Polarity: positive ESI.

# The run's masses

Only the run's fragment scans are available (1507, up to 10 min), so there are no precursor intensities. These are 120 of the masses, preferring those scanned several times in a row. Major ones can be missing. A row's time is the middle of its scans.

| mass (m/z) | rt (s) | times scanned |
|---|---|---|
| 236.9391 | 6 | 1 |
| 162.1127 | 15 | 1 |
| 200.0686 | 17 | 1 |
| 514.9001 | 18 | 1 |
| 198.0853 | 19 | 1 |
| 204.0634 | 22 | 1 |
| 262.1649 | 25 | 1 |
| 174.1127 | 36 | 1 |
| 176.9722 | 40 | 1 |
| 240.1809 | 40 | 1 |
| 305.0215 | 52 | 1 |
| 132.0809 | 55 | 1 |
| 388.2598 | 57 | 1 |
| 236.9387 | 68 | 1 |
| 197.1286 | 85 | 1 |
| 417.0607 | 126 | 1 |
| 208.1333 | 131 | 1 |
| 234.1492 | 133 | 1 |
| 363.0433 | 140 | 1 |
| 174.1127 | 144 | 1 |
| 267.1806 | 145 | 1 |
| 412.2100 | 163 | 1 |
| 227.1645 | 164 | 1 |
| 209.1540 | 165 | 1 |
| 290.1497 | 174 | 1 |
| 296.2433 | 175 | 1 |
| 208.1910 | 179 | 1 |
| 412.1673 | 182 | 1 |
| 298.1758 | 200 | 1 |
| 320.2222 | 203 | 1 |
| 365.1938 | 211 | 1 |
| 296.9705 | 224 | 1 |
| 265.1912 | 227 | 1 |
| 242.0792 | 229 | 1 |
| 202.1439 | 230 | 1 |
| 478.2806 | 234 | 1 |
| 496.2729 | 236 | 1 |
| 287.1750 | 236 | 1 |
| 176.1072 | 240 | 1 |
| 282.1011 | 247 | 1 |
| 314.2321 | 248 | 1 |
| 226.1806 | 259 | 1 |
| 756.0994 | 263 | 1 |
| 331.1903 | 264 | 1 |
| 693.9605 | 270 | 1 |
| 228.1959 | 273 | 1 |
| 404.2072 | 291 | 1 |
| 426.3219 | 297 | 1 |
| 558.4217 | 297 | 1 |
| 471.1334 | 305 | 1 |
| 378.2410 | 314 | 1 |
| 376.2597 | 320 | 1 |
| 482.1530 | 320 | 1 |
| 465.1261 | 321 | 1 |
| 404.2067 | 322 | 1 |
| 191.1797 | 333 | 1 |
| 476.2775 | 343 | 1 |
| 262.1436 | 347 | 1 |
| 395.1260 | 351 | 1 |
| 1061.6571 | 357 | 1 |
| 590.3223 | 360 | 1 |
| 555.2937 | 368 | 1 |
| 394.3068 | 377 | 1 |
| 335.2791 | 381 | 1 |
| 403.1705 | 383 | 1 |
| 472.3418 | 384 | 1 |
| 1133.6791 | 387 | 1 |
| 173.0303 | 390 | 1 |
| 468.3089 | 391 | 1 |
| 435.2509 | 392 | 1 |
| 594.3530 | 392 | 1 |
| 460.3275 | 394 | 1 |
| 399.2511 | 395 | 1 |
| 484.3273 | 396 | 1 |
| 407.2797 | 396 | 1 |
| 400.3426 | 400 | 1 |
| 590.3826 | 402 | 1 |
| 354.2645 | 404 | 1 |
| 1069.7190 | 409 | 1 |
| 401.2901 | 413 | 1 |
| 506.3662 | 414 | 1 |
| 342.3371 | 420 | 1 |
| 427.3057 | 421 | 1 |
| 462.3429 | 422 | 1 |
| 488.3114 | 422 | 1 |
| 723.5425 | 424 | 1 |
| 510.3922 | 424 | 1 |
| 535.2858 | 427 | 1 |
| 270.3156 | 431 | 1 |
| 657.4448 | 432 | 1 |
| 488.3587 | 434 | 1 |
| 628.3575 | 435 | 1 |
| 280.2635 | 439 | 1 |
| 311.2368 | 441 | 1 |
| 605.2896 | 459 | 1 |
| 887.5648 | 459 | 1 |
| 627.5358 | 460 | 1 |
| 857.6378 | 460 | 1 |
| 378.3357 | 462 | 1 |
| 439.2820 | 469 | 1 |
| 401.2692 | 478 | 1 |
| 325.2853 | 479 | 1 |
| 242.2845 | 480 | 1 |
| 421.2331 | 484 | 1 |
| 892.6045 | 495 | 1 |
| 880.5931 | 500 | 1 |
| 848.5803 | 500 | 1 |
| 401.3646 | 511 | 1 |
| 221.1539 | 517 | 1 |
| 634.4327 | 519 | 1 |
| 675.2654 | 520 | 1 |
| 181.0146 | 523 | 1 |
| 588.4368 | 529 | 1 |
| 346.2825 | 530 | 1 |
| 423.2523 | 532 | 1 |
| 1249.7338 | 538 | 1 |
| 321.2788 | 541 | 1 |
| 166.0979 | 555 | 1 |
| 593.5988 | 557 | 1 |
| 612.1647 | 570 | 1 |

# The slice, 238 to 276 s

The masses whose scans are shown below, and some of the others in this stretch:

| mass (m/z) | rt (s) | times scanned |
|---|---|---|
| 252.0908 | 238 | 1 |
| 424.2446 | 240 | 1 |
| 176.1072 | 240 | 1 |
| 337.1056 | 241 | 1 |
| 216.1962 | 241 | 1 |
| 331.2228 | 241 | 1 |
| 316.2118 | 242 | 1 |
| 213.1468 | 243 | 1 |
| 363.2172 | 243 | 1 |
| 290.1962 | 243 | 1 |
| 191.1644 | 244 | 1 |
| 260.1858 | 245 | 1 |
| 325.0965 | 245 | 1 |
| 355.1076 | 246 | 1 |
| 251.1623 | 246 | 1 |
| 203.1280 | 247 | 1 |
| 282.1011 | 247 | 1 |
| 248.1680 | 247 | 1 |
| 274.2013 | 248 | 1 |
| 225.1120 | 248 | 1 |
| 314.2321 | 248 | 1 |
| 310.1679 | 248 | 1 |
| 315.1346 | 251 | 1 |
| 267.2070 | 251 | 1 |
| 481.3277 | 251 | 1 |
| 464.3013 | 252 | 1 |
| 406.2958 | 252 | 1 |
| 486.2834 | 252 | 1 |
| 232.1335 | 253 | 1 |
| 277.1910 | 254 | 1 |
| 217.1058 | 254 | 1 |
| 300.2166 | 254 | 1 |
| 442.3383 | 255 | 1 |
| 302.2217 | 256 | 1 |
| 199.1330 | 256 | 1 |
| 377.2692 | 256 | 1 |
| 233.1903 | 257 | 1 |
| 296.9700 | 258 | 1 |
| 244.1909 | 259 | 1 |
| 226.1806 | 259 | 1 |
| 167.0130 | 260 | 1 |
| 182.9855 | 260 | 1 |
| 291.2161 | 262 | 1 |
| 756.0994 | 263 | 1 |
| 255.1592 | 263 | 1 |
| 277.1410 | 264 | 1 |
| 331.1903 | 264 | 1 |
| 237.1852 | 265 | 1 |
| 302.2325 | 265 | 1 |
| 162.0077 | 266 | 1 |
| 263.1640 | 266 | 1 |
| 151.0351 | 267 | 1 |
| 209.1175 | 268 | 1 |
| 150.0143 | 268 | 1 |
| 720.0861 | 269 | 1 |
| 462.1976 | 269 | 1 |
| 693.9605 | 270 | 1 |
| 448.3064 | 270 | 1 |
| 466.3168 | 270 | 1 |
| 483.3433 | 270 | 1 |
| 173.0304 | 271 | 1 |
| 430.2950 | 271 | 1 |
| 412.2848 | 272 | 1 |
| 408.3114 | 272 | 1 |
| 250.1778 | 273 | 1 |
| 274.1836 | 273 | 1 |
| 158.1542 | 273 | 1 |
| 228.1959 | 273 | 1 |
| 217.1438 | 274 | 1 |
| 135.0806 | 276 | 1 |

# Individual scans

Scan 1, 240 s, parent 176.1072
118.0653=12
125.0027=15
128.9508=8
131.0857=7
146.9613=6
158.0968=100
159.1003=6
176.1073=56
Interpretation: The ion is C11H14NO+. (p = 0.98).
Peaks:
  176.1073: C11H14NO+ precursor
  158.0968: C11H12N+ (H2O lost)
  131.0857: C10H11+ (CH3NO lost)
  118.0653: C8H8N+ (C3H6O lost)

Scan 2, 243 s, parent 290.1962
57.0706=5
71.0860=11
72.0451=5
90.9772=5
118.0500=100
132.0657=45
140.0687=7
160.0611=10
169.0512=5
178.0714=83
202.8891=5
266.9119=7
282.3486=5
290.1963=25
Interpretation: C14H28NO5+; most likely C14H27NO5 as [M+H]+. No structure assigned. (p = 0.95). Class: Carboxylic acids and derivatives.
Peaks:
  290.1963: C14H28NO5+ precursor
  178.0714: C6H12NO5+
  160.0611: C6H10NO4+
  132.0657: C5H10NO3+
  118.0500: C4H8NO3+
  72.0451: C3H6NO+
  71.0860: C5H11+
  57.0706: C4H9+

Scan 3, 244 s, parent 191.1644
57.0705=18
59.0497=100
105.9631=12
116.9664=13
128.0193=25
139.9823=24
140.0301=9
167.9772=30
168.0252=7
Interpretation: C10H23O3+; most likely C10H22O3 as [M+H]+. No structure assigned. (p = 0.93). Class: Organooxygen compounds.
Peaks:
  59.0497: C3H7O+
  57.0705: C4H9+
Ranked candidates for C10H22O3 [M+H]+:
  0.13 1-(1-butoxypropan-2-yloxy)propan-2-ol, CCCCOCC(C)OCC(C)O
  0.05 3-(3-butoxypropoxy)propan-1-ol, CCCCOCCCOCCCO (in silico)
  0.03 2-(2-butoxypropoxy)propan-1-ol, CCCCOC(C)COC(C)CO
  0.79 not listed

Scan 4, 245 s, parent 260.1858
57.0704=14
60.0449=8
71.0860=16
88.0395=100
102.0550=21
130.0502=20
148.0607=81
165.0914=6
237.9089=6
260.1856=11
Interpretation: The ion is C13H26NO4+. (p = 1.00). Class: Carboxylic acids and derivatives.
Peaks:
  260.1856: C13H26NO4+ precursor
  165.0914: C10H13O2+
  148.0607: C5H10NO4+
  130.0502: C5H8NO3+
  102.0550: C4H8NO2+
  88.0395: C3H6NO2+
  71.0860: C5H11+
  60.0449: C2H6NO+
  57.0704: C4H9+

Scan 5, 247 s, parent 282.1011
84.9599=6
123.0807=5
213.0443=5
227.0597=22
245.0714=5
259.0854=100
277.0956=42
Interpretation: Reads as metal adduct ion. (p = 0.72)

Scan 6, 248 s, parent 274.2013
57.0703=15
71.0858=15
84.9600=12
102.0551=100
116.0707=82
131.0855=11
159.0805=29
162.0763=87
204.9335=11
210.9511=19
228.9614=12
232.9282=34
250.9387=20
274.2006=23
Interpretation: C14H28NO4+; most likely C14H27NO4 as [M+H]+. No structure assigned. (p = 0.98).
Peaks:
  274.2006: C14H28NO4+ precursor
  162.0763: C6H12NO4+
  131.0855: C10H11+
  116.0707: C5H10NO2+
  102.0551: C4H8NO2+
  71.0858: C5H11+
  57.0703: C4H9+

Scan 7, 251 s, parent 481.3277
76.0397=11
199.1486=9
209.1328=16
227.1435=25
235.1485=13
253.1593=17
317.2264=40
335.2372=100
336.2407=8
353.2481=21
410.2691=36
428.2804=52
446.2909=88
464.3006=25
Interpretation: Tentatively 7-oxo-glycodeoxycholate, CC(CCC(=O)NCC(=O)O)C1CCC2C3C(=O)CC4CC(O)CCC4(C)C3CC(O)C12C (C26H41NO6, [M+NH4]+). (p = 0.61). Class: Steroids and steroid derivatives.
Peaks:
  464.3006: C26H42NO6+ (NH3 lost)
  446.2909: C26H40NO5+ (H2O + NH3 lost)
  428.2804: C26H38NO4+ (2 H2O + NH3 lost)
  410.2691: C26H36NO3+
  353.2481: C24H33O2+
  335.2372: C24H31O+
  317.2264: C24H29+
  253.1593: C18H21O+
  235.1485: C18H19+
  227.1435: C16H19O+
  209.1328: C16H17+
  199.1486: C15H19+
  76.0397: C2H6NO2+
Ranked candidates for C26H41NO6 [M+NH4]+:
  0.61 7-oxo-glycodeoxycholate, CC(CCC(=O)NCC(=O)O)C1CCC2C3C(=O)CC4CC(O)CCC4(C)C3CC(O)C12C
  0.39 not listed

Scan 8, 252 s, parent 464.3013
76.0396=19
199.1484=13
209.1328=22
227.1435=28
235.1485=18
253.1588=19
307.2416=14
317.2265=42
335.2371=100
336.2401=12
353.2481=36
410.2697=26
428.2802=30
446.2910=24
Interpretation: Elutes with scan 7, and together they fit one molecule, C26H41NO6, as [M+NH4]+ there and [M+H]+ here. The ion is then C26H42NO6+.
Peaks:
  446.2910: C26H40NO5+ (H2O lost)
  428.2802: C26H38NO4+ (2 H2O lost)
  410.2697: C26H36NO3+ (3 H2O lost)
  353.2481: C24H33O2+
  335.2371: C24H31O+
  317.2265: C24H29+
  307.2416: C23H31+
  253.1588: C18H21O+
  235.1485: C18H19+
  227.1435: C16H19O+
  209.1328: C16H17+
  199.1484: C15H19+
  76.0396: C2H6NO2+

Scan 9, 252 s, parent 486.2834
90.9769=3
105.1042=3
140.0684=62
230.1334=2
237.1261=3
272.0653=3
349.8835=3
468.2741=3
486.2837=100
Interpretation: Appears at about the same time as scan 7, and the two masses fit one molecule, C26H41NO6, as [M+NH4]+ there and [M+Na]+ here. The ion is then C26H41NNaO6+.
Peaks:
  486.2837: C26H41NNaO6+ precursor
  468.2741: C26H39NNaO5+ (H2O lost)
  237.1261: C15H18NaO+
  140.0684: C5H11NNaO2+

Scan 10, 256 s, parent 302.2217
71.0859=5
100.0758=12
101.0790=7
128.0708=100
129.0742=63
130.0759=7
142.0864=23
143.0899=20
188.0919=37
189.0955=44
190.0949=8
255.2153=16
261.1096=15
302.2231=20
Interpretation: Small ions: 100.0758 C5H10NO+, 71.0859 C5H11+.

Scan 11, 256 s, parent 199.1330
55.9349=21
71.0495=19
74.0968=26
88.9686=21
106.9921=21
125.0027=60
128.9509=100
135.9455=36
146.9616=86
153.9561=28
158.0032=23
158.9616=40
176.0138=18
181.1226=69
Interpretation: Tentative composition C11H19O3+. Some main peaks are unassigned, so the spectrum may be mixed.

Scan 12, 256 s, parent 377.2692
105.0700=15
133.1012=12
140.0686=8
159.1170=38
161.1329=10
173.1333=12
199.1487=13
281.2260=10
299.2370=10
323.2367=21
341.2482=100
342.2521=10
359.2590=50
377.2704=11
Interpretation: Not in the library, but it fragments like Carda-5,20(22)-dienolide, 3,14-dihydroxy-, (3beta,9xi)- (CC12CCC(O)CC1=CCC1C2CCC2(C)C(C3=CC(=O)OC3)CCC12O) offset by +4.0313 = +H4. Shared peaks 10, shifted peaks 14. Ion C23H37O4+, neutral C23H36O4. The formula is firmer than the structure.
Peaks:
  377.2704: C23H37O4+ precursor
  359.2590: C23H35O3+ (H2O lost)
  341.2482: C23H33O2+ (2 H2O lost)
  323.2367: C23H31O+ (3 H2O lost)
  281.2260: C21H29+
  199.1487: C15H19+
  173.1333: C13H17+
  161.1329: C12H17+
  159.1170: C12H15+
  133.1012: C10H13+
  105.0700: C8H9+

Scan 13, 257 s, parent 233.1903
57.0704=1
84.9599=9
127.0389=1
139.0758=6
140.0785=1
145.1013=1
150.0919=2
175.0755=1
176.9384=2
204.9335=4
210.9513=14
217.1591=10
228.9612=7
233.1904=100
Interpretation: Tentative composition C16H25O+. This ion alone may not settle the call.

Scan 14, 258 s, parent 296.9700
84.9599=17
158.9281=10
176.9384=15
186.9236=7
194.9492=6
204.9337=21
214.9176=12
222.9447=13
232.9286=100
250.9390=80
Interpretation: Reads as inorganic or metal-containing ion. (p = 0.80)

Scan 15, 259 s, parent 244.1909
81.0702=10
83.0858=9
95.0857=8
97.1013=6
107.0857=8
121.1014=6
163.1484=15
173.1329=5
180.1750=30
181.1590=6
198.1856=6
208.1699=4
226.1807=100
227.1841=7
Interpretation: C13H26NO3+; most likely C13H25NO3 as [M+H]+. No structure assigned. (p = 0.99). Class: Fatty Acyls.
Peaks:
  226.1807: C13H24NO2+ (H2O lost)
  208.1699: C13H22NO+ (2 H2O lost)
  198.1856: C12H24NO+ (CH2O2 lost)
  181.1590: C12H21O+ (CH5NO2 lost)
  180.1750: C12H22N+ (CH2O2 + H2O lost)
  173.1329: C13H17+
  163.1484: C12H19+
  121.1014: C9H13+
  107.0857: C8H11+
  97.1013: C7H13+
  95.0857: C7H11+
  83.0858: C6H11+
  81.0702: C6H9+
Ranked candidates for C13H25NO3 [M+H]+:
  0.21 13-amino-13-oxotridecanoic acid, NC(=O)CCCCCCCCCCCC(=O)O (in silico)
  0.79 not listed

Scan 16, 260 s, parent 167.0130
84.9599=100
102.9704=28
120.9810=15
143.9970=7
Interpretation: Reads as inorganic or metal-containing ion. (p = 0.80)

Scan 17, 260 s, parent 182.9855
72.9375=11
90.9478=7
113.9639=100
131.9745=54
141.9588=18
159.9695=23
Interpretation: Reads as inorganic or metal-containing ion. (p = 0.80)

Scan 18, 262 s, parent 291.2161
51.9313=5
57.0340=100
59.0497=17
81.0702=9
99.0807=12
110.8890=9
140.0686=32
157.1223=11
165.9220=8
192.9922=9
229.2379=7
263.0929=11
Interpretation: C15H31O5+; most likely C15H30O5 as [M+H]+. No structure assigned. (p = 0.92). Class: Organooxygen compounds.
Peaks:
  157.1223: C9H17O2+
  99.0807: C6H11O+
  81.0702: C6H9+
  59.0497: C3H7O+
  57.0340: C3H5O+

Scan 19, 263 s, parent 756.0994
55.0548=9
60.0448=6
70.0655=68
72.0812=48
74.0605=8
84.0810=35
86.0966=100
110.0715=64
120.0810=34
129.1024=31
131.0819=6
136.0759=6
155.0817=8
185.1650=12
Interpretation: Small ions: 155.0817 C7H11N2O2+, 136.0759 C8H10NO+, 131.0819 C5H11N2O2+, 129.1024 C6H13N2O+, 120.0810 C8H10N+, 110.0715 C5H8N3+, 86.0966 C5H12N+, 84.0810 C5H10N+, 74.0605 C3H8NO+, 72.0812 C4H10N+, 70.0655 C4H8N+, 60.0448 C2H6NO+, 55.0548 C4H7+.

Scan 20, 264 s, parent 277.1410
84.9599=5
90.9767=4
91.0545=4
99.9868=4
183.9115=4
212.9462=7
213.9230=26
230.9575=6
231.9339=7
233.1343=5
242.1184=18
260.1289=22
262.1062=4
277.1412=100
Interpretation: The ion is C14H22NaO4+. This ion alone may not settle the call.

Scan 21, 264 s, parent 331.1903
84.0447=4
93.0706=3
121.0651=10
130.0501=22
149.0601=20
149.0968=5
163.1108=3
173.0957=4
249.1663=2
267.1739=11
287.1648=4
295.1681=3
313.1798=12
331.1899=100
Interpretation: The ion is C20H27O4+. (p = 0.92).
Peaks:
  331.1899: C20H27O4+ precursor
  313.1798: C20H25O3+ (H2O lost)
  287.1648: C18H23O3+ (C2H4O lost)
  267.1739: C19H23O+ (CH2O2 + H2O lost)
  173.0957: C12H13O+
  149.0968: C10H13O+
  149.0601: C9H9O2+
  121.0651: C8H9O+
  93.0706: C7H9+
Ranked candidates for C20H26O4 [M+H]+:
  0.08 Dehydrohautriwaic acid, CC1CCC2(CO)C(C(=O)O)=CC=CC2C1(C)CCc1ccoc1
  0.07 CC12C=CC(=O)C=C1C(O)(CO)CC1C2CCC2(C)C(=O)CCC12
  0.07 CC1CCC23COC(=O)C2=CCC(O)C3C1(C)CCc1ccoc1
  0.78 not listed

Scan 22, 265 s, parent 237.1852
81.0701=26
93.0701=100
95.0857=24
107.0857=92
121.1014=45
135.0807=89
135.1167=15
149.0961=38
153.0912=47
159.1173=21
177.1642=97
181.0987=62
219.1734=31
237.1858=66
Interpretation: The ion is C15H25O2+. (p = 1.00).
Peaks:
  237.1858: C15H25O2+ precursor
  177.1642: C13H21+ (C2H4O2 lost)
  159.1173: C12H15+
  153.0912: C9H13O2+ (C6H12 lost)
  149.0961: C10H13O+ (C5H12O lost)
  135.1167: C10H15+
  135.0807: C9H11O+
  121.1014: C9H13+
  107.0857: C8H11+
  95.0857: C7H11+
  93.0701: C7H9+
  81.0701: C6H9+

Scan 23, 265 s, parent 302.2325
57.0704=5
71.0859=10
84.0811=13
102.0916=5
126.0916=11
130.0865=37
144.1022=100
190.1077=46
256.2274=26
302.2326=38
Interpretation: C16H32NO4+; most likely C16H31NO4 as [M+H]+. No structure assigned. (p = 0.98). Class: Carboxylic acids and derivatives.
Peaks:
  302.2326: C16H32NO4+ precursor
  256.2274: C15H30NO2+ (CH2O2 lost)
  190.1077: C8H16NO4+
  144.1022: C7H14NO2+
  130.0865: C6H12NO2+
  126.0916: C7H12NO+
  102.0916: C5H12NO+
  84.0811: C5H10N+
  71.0859: C5H11+
  57.0704: C4H9+

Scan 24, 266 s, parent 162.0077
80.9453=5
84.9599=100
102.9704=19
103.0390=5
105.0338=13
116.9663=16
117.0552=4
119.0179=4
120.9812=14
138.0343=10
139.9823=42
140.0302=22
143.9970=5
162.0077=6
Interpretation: Reads as inorganic or metal-containing ion. A better scan would help confirm this. (p = 0.78)

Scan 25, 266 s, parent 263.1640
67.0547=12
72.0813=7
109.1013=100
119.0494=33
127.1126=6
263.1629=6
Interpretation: Tentative composition C16H23O3+. (p = 0.65).
Peaks:
  263.1629: C16H23O3+ precursor
  127.1126: C8H15O+
  119.0494: C8H7O+
  109.1013: C8H13+
  67.0547: C5H7+
Ranked candidates for C16H22O3 [M+H]+:
  0.10 (3-hydroxy-2,2,4,4-tetramethylcyclobutyl) 4-methylbenzoate, Cc1ccc(C(=O)OC2C(C)(C)C(O)C2(C)C)cc1
  0.90 not listed

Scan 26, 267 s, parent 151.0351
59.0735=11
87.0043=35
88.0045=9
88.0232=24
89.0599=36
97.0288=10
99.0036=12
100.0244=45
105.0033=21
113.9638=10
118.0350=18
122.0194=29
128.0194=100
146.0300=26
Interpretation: Reads as magnesium adduct ion (MgC5H7N2O2+). (p = 0.64)

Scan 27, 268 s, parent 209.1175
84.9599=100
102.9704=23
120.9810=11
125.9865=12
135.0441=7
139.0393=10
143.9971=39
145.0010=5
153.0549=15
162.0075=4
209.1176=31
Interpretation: Tentative composition C12H17O3+. This ion alone may not settle the call. Some main peaks are unassigned, so the spectrum may be mixed.

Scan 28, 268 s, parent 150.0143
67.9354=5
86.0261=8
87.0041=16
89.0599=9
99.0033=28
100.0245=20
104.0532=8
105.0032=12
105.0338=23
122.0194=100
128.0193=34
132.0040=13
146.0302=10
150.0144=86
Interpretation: Reads as magnesium adduct ion (MgC4H7O3Na+). (p = 0.51)

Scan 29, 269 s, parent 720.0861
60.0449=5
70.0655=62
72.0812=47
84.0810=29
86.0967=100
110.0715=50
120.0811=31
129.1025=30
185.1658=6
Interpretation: Small ions: 129.1025 C6H13N2O+, 120.0811 C8H10N+, 110.0715 C5H8N3+, 86.0967 C5H12N+, 84.0810 C5H10N+, 72.0812 C4H10N+, 70.0655 C4H8N+.

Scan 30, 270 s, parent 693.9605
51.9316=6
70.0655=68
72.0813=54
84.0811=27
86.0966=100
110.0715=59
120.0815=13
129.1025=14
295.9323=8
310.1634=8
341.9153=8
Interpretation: Small ions: 129.1025 C6H13N2O+, 120.0815 C8H10N+, 110.0715 C5H8N3+, 86.0966 C5H12N+, 84.0811 C5H10N+, 72.0813 C4H10N+, 70.0655 C4H8N+.

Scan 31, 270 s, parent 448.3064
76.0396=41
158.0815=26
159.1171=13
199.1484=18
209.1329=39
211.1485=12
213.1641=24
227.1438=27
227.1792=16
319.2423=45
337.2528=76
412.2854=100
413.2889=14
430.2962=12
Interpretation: C26H43NO6, seen as [M+H-H2O]+. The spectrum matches glycocholic acid, CC(CCC(=O)NCC(=O)O)C1CCC2C3C(O)CC4CC(O)CCC4(C)C3CC(O)C12C (MSI level 2). A positional isomer or stereoisomer could give the same spectrum. Belongs to Lipids and lipid-like molecules / Steroids and steroid derivatives.
Peaks:
  430.2962: C26H40NO4+ (H2O lost)
  412.2854: C26H38NO3+ (2 H2O lost)
  337.2528: C24H33O+
  319.2423: C24H31+
  227.1792: C17H23+
  227.1438: C16H19O+
  213.1641: C16H21+
  211.1485: C16H19+
  209.1329: C16H17+
  199.1484: C15H19+
  159.1171: C12H15+
  158.0815: C7H12NO3+ (*C(C)CCC(=O)NCC(=O)O)
  76.0396: C2H6NO2+

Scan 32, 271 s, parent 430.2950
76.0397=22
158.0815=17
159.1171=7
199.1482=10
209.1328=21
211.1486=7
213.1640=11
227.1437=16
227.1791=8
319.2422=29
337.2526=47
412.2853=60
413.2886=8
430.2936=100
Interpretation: Comes out with scan 31, and the two masses fit one molecule, C26H43NO6, as [M+H-H2O]+ there and [M+H-2H2O]+ here. So this ion is probably C26H40NO4+.
Peaks:
  430.2936: C26H40NO4+ precursor
  412.2853: C26H38NO3+ (H2O lost)
  337.2526: C24H33O+ (C2H7NO3 lost)
  319.2422: C24H31+
  227.1791: C17H23+
  227.1437: C16H19O+
  213.1640: C16H21+
  211.1486: C16H19+
  209.1328: C16H17+
  199.1482: C15H19+
  159.1171: C12H15+
  158.0815: C7H12NO3+
  76.0397: C2H6NO2+

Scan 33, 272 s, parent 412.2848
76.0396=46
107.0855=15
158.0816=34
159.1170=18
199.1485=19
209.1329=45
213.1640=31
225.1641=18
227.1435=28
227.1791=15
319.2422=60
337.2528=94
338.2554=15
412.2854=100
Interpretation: The ion is C26H38NO3+. (p = 0.99). Class: Steroids and steroid derivatives.
Peaks:
  412.2854: C26H38NO3+ precursor
  337.2528: C24H33O+ (C2H5NO2 lost)
  319.2422: C24H31+ (C2H7NO3 lost)
  227.1791: C17H23+
  227.1435: C16H19O+
  225.1641: C17H21+
  213.1640: C16H21+
  209.1329: C16H17+
  199.1485: C15H19+
  159.1170: C12H15+
  158.0816: C7H12NO3+
  107.0855: C8H11+
  76.0396: C2H6NO2+

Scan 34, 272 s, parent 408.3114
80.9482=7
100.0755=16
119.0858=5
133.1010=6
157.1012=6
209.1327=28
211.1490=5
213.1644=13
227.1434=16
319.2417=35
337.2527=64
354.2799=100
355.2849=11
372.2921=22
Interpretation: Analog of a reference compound (CC(CCC(=O)OCCN)C1CCC2C3C(O)CC4CC(O)CCC4(C)C3CC(O)C12C); mass difference -44.0262, -C2H4O. 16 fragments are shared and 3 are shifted. So [M+H]+ of C24H41NO4. The scaffold is a hypothesis.
Peaks:
  354.2799: C24H36NO+ (3 H2O lost)
  337.2527: C24H33O+
  319.2417: C24H31+
  213.1644: C16H21+
  211.1490: C16H19+
  209.1327: C16H17+
  157.1012: C12H13+
  133.1010: C10H13+
  119.0858: C9H11+
  100.0755: C5H10NO+

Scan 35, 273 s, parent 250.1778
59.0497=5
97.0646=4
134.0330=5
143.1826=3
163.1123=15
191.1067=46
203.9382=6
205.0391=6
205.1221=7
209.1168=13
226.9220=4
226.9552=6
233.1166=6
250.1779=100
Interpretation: The ion is C13H25NNaO2+. This ion alone may not settle the call.

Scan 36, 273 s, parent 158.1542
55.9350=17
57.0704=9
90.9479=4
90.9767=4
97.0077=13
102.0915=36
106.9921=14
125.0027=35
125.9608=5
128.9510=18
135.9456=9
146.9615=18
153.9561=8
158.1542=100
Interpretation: C9H20NO+; most likely C9H19NO as [M+H]+. No structure assigned.

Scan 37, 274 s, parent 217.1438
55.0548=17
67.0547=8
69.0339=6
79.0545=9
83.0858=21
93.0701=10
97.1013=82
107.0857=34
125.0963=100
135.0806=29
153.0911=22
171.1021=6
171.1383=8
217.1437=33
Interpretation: Tentatively azelaic acid monoethyl ester, CCOC(=O)CCCCCCCC(=O)O (C11H20O4, [M+H]+). (p = 0.54).
Peaks:
  217.1437: C11H21O4+ precursor
  171.1383: C10H19O2+ (CH2O2 lost)
  171.1021: C9H15O3+ (C2H6O lost)
  153.0911: C9H13O2+
  135.0806: C9H11O+
  125.0963: C8H13O+ (C3H8O3 lost)
  107.0857: C8H11+
  97.1013: C7H13+
  93.0701: C7H9+
  83.0858: C6H11+
  79.0545: C6H7+
  69.0339: C4H5O+
  67.0547: C5H7+
  55.0548: C4H7+
Ranked candidates for C11H20O4 [M+H]+:
  0.54 azelaic acid monoethyl ester, CCOC(=O)CCCCCCCC(=O)O
  0.03 Undecanedioic acid, O=C(O)CCCCCCCCCC(=O)O
  0.43 not listed

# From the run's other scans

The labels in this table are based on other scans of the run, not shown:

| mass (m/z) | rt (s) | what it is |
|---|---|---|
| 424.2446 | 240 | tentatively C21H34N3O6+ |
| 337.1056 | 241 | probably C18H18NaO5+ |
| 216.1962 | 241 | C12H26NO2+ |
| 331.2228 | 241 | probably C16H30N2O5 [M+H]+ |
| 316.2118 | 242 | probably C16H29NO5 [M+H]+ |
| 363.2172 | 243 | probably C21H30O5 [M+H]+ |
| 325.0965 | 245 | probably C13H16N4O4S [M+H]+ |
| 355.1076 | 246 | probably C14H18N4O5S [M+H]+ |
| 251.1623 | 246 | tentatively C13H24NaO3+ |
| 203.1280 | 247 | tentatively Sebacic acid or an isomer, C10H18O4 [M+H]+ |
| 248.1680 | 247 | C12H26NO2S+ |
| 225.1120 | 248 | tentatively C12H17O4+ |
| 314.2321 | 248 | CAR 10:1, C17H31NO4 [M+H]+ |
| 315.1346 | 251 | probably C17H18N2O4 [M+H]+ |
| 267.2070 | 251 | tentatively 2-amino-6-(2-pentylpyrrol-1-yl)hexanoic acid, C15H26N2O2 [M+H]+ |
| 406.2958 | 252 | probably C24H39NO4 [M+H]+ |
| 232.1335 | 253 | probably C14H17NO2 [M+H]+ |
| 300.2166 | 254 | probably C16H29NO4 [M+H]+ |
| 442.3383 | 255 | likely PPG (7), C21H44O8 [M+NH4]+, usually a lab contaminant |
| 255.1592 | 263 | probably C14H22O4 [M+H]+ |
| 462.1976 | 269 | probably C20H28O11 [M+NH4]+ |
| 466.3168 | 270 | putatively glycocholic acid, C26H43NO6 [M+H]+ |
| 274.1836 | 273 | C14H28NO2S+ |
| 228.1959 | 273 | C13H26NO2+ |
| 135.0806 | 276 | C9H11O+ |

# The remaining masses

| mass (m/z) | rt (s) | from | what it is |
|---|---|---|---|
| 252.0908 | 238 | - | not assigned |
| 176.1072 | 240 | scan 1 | C11H14NO+ |
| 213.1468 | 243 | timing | probably [M+Na]+ of the molecule that gives 191.1644 (C10H22O3) |
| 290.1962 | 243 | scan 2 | probably C14H27NO5 [M+H]+ |
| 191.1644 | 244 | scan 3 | probably C10H22O3 [M+H]+ |
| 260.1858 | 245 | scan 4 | C13H26NO4+ |
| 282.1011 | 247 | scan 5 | probably a metal adduct ion |
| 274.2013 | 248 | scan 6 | probably C14H27NO4 [M+H]+ |
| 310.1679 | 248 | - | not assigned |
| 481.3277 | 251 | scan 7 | tentatively 7-oxo-glycodeoxycholate, C26H41NO6 [M+NH4]+ |
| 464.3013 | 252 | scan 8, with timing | probably [M+H]+ of the molecule that gives 481.3277 (tentatively 7-oxo-glycodeoxycholate) |
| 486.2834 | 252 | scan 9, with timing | probably [M+Na]+ of the molecule that gives 481.3277 (tentatively 7-oxo-glycodeoxycholate) |
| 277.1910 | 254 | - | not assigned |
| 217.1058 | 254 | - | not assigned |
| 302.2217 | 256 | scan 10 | not assigned |
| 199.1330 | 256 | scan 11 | tentatively C11H19O3+ (the spectrum may be mixed) |
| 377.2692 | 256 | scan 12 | C23H37O4+ |
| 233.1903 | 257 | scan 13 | tentatively C16H25O+ |
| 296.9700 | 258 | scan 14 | probably an inorganic or metal-containing ion |
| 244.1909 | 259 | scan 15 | probably C13H25NO3 [M+H]+ |
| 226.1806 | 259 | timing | probably [M+H-H2O]+ of the molecule that gives 244.1909 (C13H25NO3) |
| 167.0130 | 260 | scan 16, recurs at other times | probably an inorganic or metal-containing ion (perhaps background, or a peak's tail) |
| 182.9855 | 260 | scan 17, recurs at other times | probably an inorganic or metal-containing ion (perhaps background, or a peak's tail) |
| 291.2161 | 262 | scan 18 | probably C15H30O5 [M+H]+ |
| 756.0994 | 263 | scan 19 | not assigned |
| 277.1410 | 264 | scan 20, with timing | probably [M+Na]+ of the molecule that gives 255.1592 (C14H22O4) |
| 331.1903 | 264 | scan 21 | C20H27O4+ |
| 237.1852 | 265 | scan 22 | C15H25O2+ |
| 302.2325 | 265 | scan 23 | probably C16H31NO4 [M+H]+ |
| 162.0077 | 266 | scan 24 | probably an inorganic or metal-containing ion |
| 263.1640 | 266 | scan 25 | tentatively C16H23O3+ |
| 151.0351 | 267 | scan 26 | probably a magnesium adduct ion |
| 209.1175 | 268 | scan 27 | tentatively C12H17O3+ (the spectrum may be mixed) |
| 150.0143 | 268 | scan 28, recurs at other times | probably a magnesium adduct ion (perhaps background, or a peak's tail) |
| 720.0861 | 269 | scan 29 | not assigned |
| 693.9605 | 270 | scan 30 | not assigned |
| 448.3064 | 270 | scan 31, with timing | probably [M+H-H2O]+ of the molecule that gives 466.3168 (putatively glycocholic acid) |
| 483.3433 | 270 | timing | probably [M+NH4]+ of the molecule that gives 466.3168 (putatively glycocholic acid) |
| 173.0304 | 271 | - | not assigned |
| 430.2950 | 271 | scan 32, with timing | probably [M+H-2H2O]+ of the molecule that gives 466.3168 (putatively glycocholic acid) |
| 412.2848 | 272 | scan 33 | C26H38NO3+ |
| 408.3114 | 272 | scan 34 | probably C24H41NO4 [M+H]+ |
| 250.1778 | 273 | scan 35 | probably C13H25NNaO2+ |
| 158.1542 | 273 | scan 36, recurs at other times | probably C9H19NO [M+H]+ (perhaps background, or a peak's tail) |
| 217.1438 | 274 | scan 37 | tentatively azelaic acid monoethyl ester, C11H20O4 [M+H]+ |

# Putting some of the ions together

- At 244 s, 2 masses probably come from one molecule, C10H22O3: 191.1644 [M+H]+ and 213.1468 [M+Na]+.
- At 251 s, 3 masses probably come from one molecule, tentatively 7-oxo-glycodeoxycholate (C26H41NO6): 481.3277 [M+NH4]+, 464.3013 [M+H]+ and 486.2834 [M+Na]+.
- At 259 s, 2 masses probably come from one molecule, C13H25NO3: 244.1909 [M+H]+ and 226.1806 [M+H-H2O]+.
- At 263 s, 2 masses probably come from one molecule, C14H22O4: 255.1592 [M+H]+ and 277.1410 [M+Na]+.
- At 270 s, 4 masses probably come from one molecule, putatively glycocholic acid (C26H43NO6): 466.3168 [M+H]+, 483.3433 [M+NH4]+, 448.3064 [M+H-H2O]+ and 430.2950 [M+H-2H2O]+.